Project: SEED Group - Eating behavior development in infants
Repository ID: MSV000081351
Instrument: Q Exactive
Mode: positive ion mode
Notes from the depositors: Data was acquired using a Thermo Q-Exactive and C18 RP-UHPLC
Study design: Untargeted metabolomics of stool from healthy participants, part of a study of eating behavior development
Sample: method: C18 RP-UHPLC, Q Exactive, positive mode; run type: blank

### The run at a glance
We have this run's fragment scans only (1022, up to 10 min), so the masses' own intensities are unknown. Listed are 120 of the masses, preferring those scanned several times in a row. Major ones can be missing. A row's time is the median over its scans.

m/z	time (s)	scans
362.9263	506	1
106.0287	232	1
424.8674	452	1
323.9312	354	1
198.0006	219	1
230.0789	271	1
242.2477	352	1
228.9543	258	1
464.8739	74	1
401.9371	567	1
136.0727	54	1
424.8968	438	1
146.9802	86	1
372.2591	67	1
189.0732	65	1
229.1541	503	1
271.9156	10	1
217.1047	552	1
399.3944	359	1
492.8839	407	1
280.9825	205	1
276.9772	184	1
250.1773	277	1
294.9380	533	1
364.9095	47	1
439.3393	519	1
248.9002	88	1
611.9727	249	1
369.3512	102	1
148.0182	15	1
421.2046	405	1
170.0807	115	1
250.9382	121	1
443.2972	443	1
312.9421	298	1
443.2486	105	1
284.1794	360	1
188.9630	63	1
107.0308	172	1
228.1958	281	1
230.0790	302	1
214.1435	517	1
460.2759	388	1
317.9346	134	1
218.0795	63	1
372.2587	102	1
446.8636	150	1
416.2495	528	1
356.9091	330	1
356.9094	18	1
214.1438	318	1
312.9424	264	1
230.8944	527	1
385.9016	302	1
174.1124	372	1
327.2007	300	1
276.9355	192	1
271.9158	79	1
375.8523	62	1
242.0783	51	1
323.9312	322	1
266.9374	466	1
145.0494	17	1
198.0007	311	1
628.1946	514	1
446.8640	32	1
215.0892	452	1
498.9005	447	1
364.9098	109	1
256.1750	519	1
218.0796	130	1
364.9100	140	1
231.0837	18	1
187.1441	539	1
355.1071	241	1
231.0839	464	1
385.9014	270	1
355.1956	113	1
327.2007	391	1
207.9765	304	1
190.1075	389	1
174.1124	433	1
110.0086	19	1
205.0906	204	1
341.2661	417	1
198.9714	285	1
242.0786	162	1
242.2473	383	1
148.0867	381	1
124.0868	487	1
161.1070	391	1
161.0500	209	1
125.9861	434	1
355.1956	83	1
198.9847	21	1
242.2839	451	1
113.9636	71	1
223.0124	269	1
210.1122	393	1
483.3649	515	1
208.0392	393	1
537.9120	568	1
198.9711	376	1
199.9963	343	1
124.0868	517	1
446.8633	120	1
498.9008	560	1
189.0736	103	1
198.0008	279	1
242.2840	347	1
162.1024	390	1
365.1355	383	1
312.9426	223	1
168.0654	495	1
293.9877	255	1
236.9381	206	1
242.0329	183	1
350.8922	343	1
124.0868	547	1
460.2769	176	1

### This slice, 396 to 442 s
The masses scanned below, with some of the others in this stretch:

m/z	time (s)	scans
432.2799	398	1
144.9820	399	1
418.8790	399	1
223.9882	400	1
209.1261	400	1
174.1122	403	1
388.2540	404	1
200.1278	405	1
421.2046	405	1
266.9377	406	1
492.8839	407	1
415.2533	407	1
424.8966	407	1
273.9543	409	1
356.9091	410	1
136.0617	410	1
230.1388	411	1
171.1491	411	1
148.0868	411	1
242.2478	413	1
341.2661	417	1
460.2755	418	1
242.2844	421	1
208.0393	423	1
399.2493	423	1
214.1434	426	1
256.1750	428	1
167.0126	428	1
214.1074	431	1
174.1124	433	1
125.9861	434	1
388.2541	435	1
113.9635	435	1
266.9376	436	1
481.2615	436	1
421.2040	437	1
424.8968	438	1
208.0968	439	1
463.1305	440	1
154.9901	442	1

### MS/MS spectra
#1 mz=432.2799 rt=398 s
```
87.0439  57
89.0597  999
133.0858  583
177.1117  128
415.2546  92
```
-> Likely Nonaethylene glycol, OCCOCCOCCOCCOCCOCCOCCOCCOCCO (C18H38O10, [M+NH4]+). Likely class: Organooxygen compounds.
Chance of each structure for C18H38O10 [M+NH4]+: Nonaethylene glycol, OCCOCCOCCOCCOCCOCCOCCOCCOCCO, p=0.88; not listed, p=0.12
Peak assignments: m/z 87.0439 C4H7O2+; m/z 89.0597 C4H9O2+; m/z 133.0858 C6H13O3+; m/z 177.1117 C8H17O4+; m/z 415.2546 C18H39O10+ (loss of NH3)

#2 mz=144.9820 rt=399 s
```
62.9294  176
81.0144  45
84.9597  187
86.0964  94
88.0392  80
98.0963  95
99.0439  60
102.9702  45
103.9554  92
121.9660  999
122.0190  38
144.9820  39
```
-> Reads as inorganic or metal-containing ion.

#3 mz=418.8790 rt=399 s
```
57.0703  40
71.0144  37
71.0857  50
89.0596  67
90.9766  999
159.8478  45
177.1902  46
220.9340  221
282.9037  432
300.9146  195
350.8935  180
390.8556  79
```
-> Reads as inorganic or metal-containing ion.

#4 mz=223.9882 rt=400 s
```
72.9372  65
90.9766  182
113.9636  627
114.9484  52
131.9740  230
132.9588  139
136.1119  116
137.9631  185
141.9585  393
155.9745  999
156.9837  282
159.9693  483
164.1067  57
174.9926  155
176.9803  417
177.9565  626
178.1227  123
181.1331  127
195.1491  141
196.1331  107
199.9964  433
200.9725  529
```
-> Reads as inorganic or metal-containing ion.

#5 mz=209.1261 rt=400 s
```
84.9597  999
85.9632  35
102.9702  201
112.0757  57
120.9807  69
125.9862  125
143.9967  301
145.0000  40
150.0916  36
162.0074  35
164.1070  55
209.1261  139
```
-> Best ion formula, uncertain: C9H18N2NaO2+. Another ion of the same compound would help confirm this. Much of the strong signal is not assigned to this ion.

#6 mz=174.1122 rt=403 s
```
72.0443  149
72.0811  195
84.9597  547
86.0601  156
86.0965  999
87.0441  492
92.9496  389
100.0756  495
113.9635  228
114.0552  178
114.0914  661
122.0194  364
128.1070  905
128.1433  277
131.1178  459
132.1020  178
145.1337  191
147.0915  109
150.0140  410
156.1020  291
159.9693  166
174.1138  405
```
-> Likely formula C8H15NO3 ([M+H]+, ion C8H16NO3+).
Chance of each structure for C8H15NO3 [M+H]+: N-acetyl-l-leucine, CC(=O)NC(CC(C)C)C(=O)O, p=0.21; N-Acetyl-allo-isoleucine, CCC(C)C(NC(C)=O)C(=O)O, p=0.04; not listed, p=0.75
Peak assignments: m/z 72.0443 C3H6NO+; m/z 72.0811 C4H10N+; m/z 86.0601 C4H8NO+ (loss of C4H8O2); m/z 86.0965 C5H12N+ (loss of C3H4O3); m/z 87.0441 C4H7O2+ (loss of C4H9NO); m/z 100.0756 C5H10NO+ (loss of C3H6O2); m/z 114.0552 C5H8NO2+ (loss of C3H8O); m/z 114.0914 C6H12NO+ (loss of C2H4O2); m/z 128.1070 C7H14NO+ (loss of CH2O2); m/z 132.1020 C6H14NO2+ (loss of C2H2O); m/z 156.1020 C8H14NO2+ (loss of H2O); m/z 174.1138 C8H16NO3+ precursor

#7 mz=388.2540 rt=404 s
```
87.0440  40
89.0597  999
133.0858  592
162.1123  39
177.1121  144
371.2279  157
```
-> Best structure, with high confidence: Octaethylene glycol, OCCOCCOCCOCCOCCOCCOCCOCCO (C16H34O9, [M+NH4]+). Likely class: Organooxygen compounds.
Chance of each structure for C16H34O9 [M+NH4]+: Octaethylene glycol, OCCOCCOCCOCCOCCOCCOCCOCCO, p=0.90; not listed, p=0.10
Peak assignments: m/z 89.0597 C4H9O2+; m/z 133.0858 C6H13O3+; m/z 177.1121 C8H17O4+; m/z 371.2279 C16H35O9+ (loss of NH3)

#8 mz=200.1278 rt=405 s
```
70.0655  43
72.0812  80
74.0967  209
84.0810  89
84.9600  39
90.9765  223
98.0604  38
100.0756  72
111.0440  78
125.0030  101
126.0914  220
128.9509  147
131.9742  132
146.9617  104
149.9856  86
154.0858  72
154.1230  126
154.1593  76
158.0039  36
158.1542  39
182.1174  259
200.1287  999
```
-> Ion formula C10H18NO3+; adduct and structure open.
Peak assignments: m/z 70.0655 C4H8N+; m/z 72.0812 C4H10N+; m/z 74.0967 C4H12N+; m/z 84.0810 C5H10N+; m/z 98.0604 C5H8NO+; m/z 100.0756 C5H10NO+; m/z 111.0440 C6H7O2+ (loss of C4H11NO); m/z 126.0914 C7H12NO+ (loss of C3H6O2); m/z 154.0858 C8H12NO2+ (loss of C2H6O); m/z 154.1230 C9H16NO+ (loss of CH2O2); m/z 182.1174 C10H16NO2+ (loss of H2O); m/z 200.1287 C10H18NO3+ precursor

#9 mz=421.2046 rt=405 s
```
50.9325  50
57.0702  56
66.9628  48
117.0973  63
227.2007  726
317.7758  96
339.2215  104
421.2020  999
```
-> Likely formula C17H34O10 ([M+Na]+, ion C17H34NaO10+). Another ion of the same compound would help confirm this.
Peak assignments: m/z 57.0702 C4H9+; m/z 227.2007 C14H27O2+; m/z 421.2020 C17H34NaO10+ precursor

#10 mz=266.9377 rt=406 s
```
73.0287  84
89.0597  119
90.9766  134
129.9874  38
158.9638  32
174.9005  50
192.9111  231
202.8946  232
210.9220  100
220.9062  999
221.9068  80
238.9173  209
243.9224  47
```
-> Reads as inorganic or metal-containing ion.

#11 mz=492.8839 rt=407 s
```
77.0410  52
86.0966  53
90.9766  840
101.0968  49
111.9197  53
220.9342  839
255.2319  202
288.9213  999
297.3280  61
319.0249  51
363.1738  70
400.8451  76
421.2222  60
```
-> Reads as inorganic or metal-containing ion.

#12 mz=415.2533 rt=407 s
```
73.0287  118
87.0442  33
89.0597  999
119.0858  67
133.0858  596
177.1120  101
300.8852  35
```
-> Tentatively Nonaethylene glycol, OCCOCCOCCOCCOCCOCCOCCOCCOCCO (C18H38O10, [M+H]+). Likely class: Organooxygen compounds.
Chance of each structure for C18H38O10 [M+H]+: Nonaethylene glycol, OCCOCCOCCOCCOCCOCCOCCOCCOCCO, p=0.54; not listed, p=0.46
Peak assignments: m/z 73.0287 C3H5O2+; m/z 89.0597 C4H9O2+; m/z 119.0858 C9H11+; m/z 133.0858 C6H13O3+; m/z 177.1120 C8H17O4+

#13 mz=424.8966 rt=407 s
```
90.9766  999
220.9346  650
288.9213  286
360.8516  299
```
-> Reads as inorganic or metal-containing ion. A better scan would help confirm this.

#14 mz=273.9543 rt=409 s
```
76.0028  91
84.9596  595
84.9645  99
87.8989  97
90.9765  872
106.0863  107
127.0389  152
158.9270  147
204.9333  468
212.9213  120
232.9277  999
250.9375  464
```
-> Reads as inorganic or metal-containing ion.

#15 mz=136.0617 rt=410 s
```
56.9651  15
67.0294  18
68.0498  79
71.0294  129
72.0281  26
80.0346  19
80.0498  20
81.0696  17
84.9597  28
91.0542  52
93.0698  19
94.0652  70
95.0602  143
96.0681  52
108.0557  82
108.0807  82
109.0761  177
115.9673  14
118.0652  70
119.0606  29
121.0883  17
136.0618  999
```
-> Best ion formula, uncertain: C5H6N5+. This spectrum alone may not be enough to confirm it.

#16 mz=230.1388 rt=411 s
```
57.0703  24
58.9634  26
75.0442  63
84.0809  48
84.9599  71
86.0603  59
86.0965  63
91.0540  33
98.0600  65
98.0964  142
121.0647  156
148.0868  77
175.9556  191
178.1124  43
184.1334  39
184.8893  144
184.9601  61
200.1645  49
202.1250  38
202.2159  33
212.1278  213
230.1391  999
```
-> Best ion formula, uncertain: C11H20NO4+.
Peak assignments: m/z 57.0703 C4H9+; m/z 75.0442 C3H7O2+; m/z 84.0809 C5H10N+; m/z 86.0603 C4H8NO+; m/z 86.0965 C5H12N+; m/z 91.0540 C7H7+; m/z 98.0600 C5H8NO+; m/z 98.0964 C6H12N+; m/z 121.0647 C8H9O+; m/z 184.1334 C10H18NO2+ (loss of CH2O2); m/z 212.1278 C11H18NO3+ (loss of H2O); m/z 230.1391 C11H20NO4+ precursor

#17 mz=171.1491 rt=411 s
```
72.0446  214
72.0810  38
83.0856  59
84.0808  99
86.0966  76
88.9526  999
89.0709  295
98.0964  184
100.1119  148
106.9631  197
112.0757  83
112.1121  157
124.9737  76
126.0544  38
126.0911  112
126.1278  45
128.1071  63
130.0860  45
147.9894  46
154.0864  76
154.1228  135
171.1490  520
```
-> Best ion formula, uncertain: C9H19N2O+.
Peak assignments: m/z 72.0446 C3H6NO+ (loss of C6H13N); m/z 83.0856 C6H11+ (loss of C3H8N2O); m/z 84.0808 C5H10N+ (loss of C4H9NO); m/z 86.0966 C5H12N+ (loss of C4H7NO); m/z 89.0709 C3H9N2O+ (loss of C6H10); m/z 98.0964 C6H12N+ (loss of C3H7NO); m/z 100.1119 C6H14N+ (loss of C3H5NO); m/z 112.0757 C6H10NO+ (loss of C3H9N); m/z 112.1121 C7H14N+ (loss of C2H5NO); m/z 126.0911 C7H12NO+ (loss of C2H7N); m/z 126.1278 C8H16N+ (loss of CH3NO); m/z 128.1071 C7H14NO+ (loss of C2H5N); m/z 154.1228 C9H16NO+ (loss of NH3); m/z 171.1490 C9H19N2O+ precursor

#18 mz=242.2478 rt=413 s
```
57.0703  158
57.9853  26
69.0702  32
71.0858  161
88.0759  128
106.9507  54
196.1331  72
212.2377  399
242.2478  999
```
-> Likely formula C15H31NO ([M+H]+, ion C15H32NO+).
Peak assignments: m/z 57.0703 C4H9+; m/z 69.0702 C5H9+; m/z 71.0858 C5H11+; m/z 88.0759 C4H10NO+; m/z 212.2377 C14H30N+ (loss of CH2O); m/z 242.2478 C15H32NO+ precursor

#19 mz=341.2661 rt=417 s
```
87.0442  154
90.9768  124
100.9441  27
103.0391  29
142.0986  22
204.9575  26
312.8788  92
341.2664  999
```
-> Best ion formula, uncertain: C18H38NaO4+. Another ion of the same compound would help confirm this.

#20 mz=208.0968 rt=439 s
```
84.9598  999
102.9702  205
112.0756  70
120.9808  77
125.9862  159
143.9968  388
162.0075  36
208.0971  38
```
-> Reads as calcium adduct ion (CaC5H18N3O3+).

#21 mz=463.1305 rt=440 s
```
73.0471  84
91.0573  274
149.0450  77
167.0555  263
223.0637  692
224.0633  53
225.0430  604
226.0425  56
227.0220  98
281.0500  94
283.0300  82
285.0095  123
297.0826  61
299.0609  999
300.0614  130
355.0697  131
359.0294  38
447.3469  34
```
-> Reads as siloxane background ion.

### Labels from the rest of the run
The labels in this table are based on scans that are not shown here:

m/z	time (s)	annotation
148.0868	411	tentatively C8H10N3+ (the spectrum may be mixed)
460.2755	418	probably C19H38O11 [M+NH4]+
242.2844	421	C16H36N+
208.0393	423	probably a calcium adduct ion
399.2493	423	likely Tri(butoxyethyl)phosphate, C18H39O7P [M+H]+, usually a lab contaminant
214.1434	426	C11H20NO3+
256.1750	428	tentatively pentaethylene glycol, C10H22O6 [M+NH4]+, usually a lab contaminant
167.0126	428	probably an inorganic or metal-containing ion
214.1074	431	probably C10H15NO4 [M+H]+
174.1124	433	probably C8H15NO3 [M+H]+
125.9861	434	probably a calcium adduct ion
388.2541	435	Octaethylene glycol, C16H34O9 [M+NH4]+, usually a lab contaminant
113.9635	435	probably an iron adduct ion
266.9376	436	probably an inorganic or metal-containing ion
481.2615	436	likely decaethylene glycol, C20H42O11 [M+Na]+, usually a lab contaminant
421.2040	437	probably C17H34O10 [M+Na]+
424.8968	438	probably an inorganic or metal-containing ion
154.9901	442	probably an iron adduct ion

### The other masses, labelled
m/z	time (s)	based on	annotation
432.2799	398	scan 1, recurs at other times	likely Nonaethylene glycol, C18H38O10 [M+NH4]+, usually a lab contaminant (perhaps background, or a peak's tail)
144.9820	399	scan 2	probably an inorganic or metal-containing ion
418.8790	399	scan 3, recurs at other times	probably an inorganic or metal-containing ion (perhaps background, or a peak's tail)
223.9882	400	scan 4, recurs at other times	probably an inorganic or metal-containing ion (perhaps background, or a peak's tail)
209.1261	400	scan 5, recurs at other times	tentatively C9H18N2NaO2+ (the spectrum may be mixed) (perhaps background, or a peak's tail)
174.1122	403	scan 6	probably C8H15NO3 [M+H]+
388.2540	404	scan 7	Octaethylene glycol, C16H34O9 [M+NH4]+, usually a lab contaminant
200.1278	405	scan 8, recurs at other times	C10H18NO3+ (perhaps background, or a peak's tail)
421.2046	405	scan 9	probably C17H34O10 [M+Na]+
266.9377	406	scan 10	probably an inorganic or metal-containing ion
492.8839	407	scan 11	probably an inorganic or metal-containing ion
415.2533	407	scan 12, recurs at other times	tentatively Nonaethylene glycol, C18H38O10 [M+H]+, usually a lab contaminant (perhaps background, or a peak's tail)
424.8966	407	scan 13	probably an inorganic or metal-containing ion
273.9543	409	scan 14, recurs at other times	probably an inorganic or metal-containing ion (perhaps background, or a peak's tail)
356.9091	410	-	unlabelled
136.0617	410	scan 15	tentatively C5H6N5+
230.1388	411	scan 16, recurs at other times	tentatively C11H20NO4+ (perhaps background, or a peak's tail)
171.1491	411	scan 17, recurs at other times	tentatively C9H19N2O+ (perhaps background, or a peak's tail)
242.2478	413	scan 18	probably C15H31NO [M+H]+
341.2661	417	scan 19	tentatively C18H38NaO4+
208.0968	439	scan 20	probably a calcium adduct ion
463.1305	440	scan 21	probably a siloxane background ion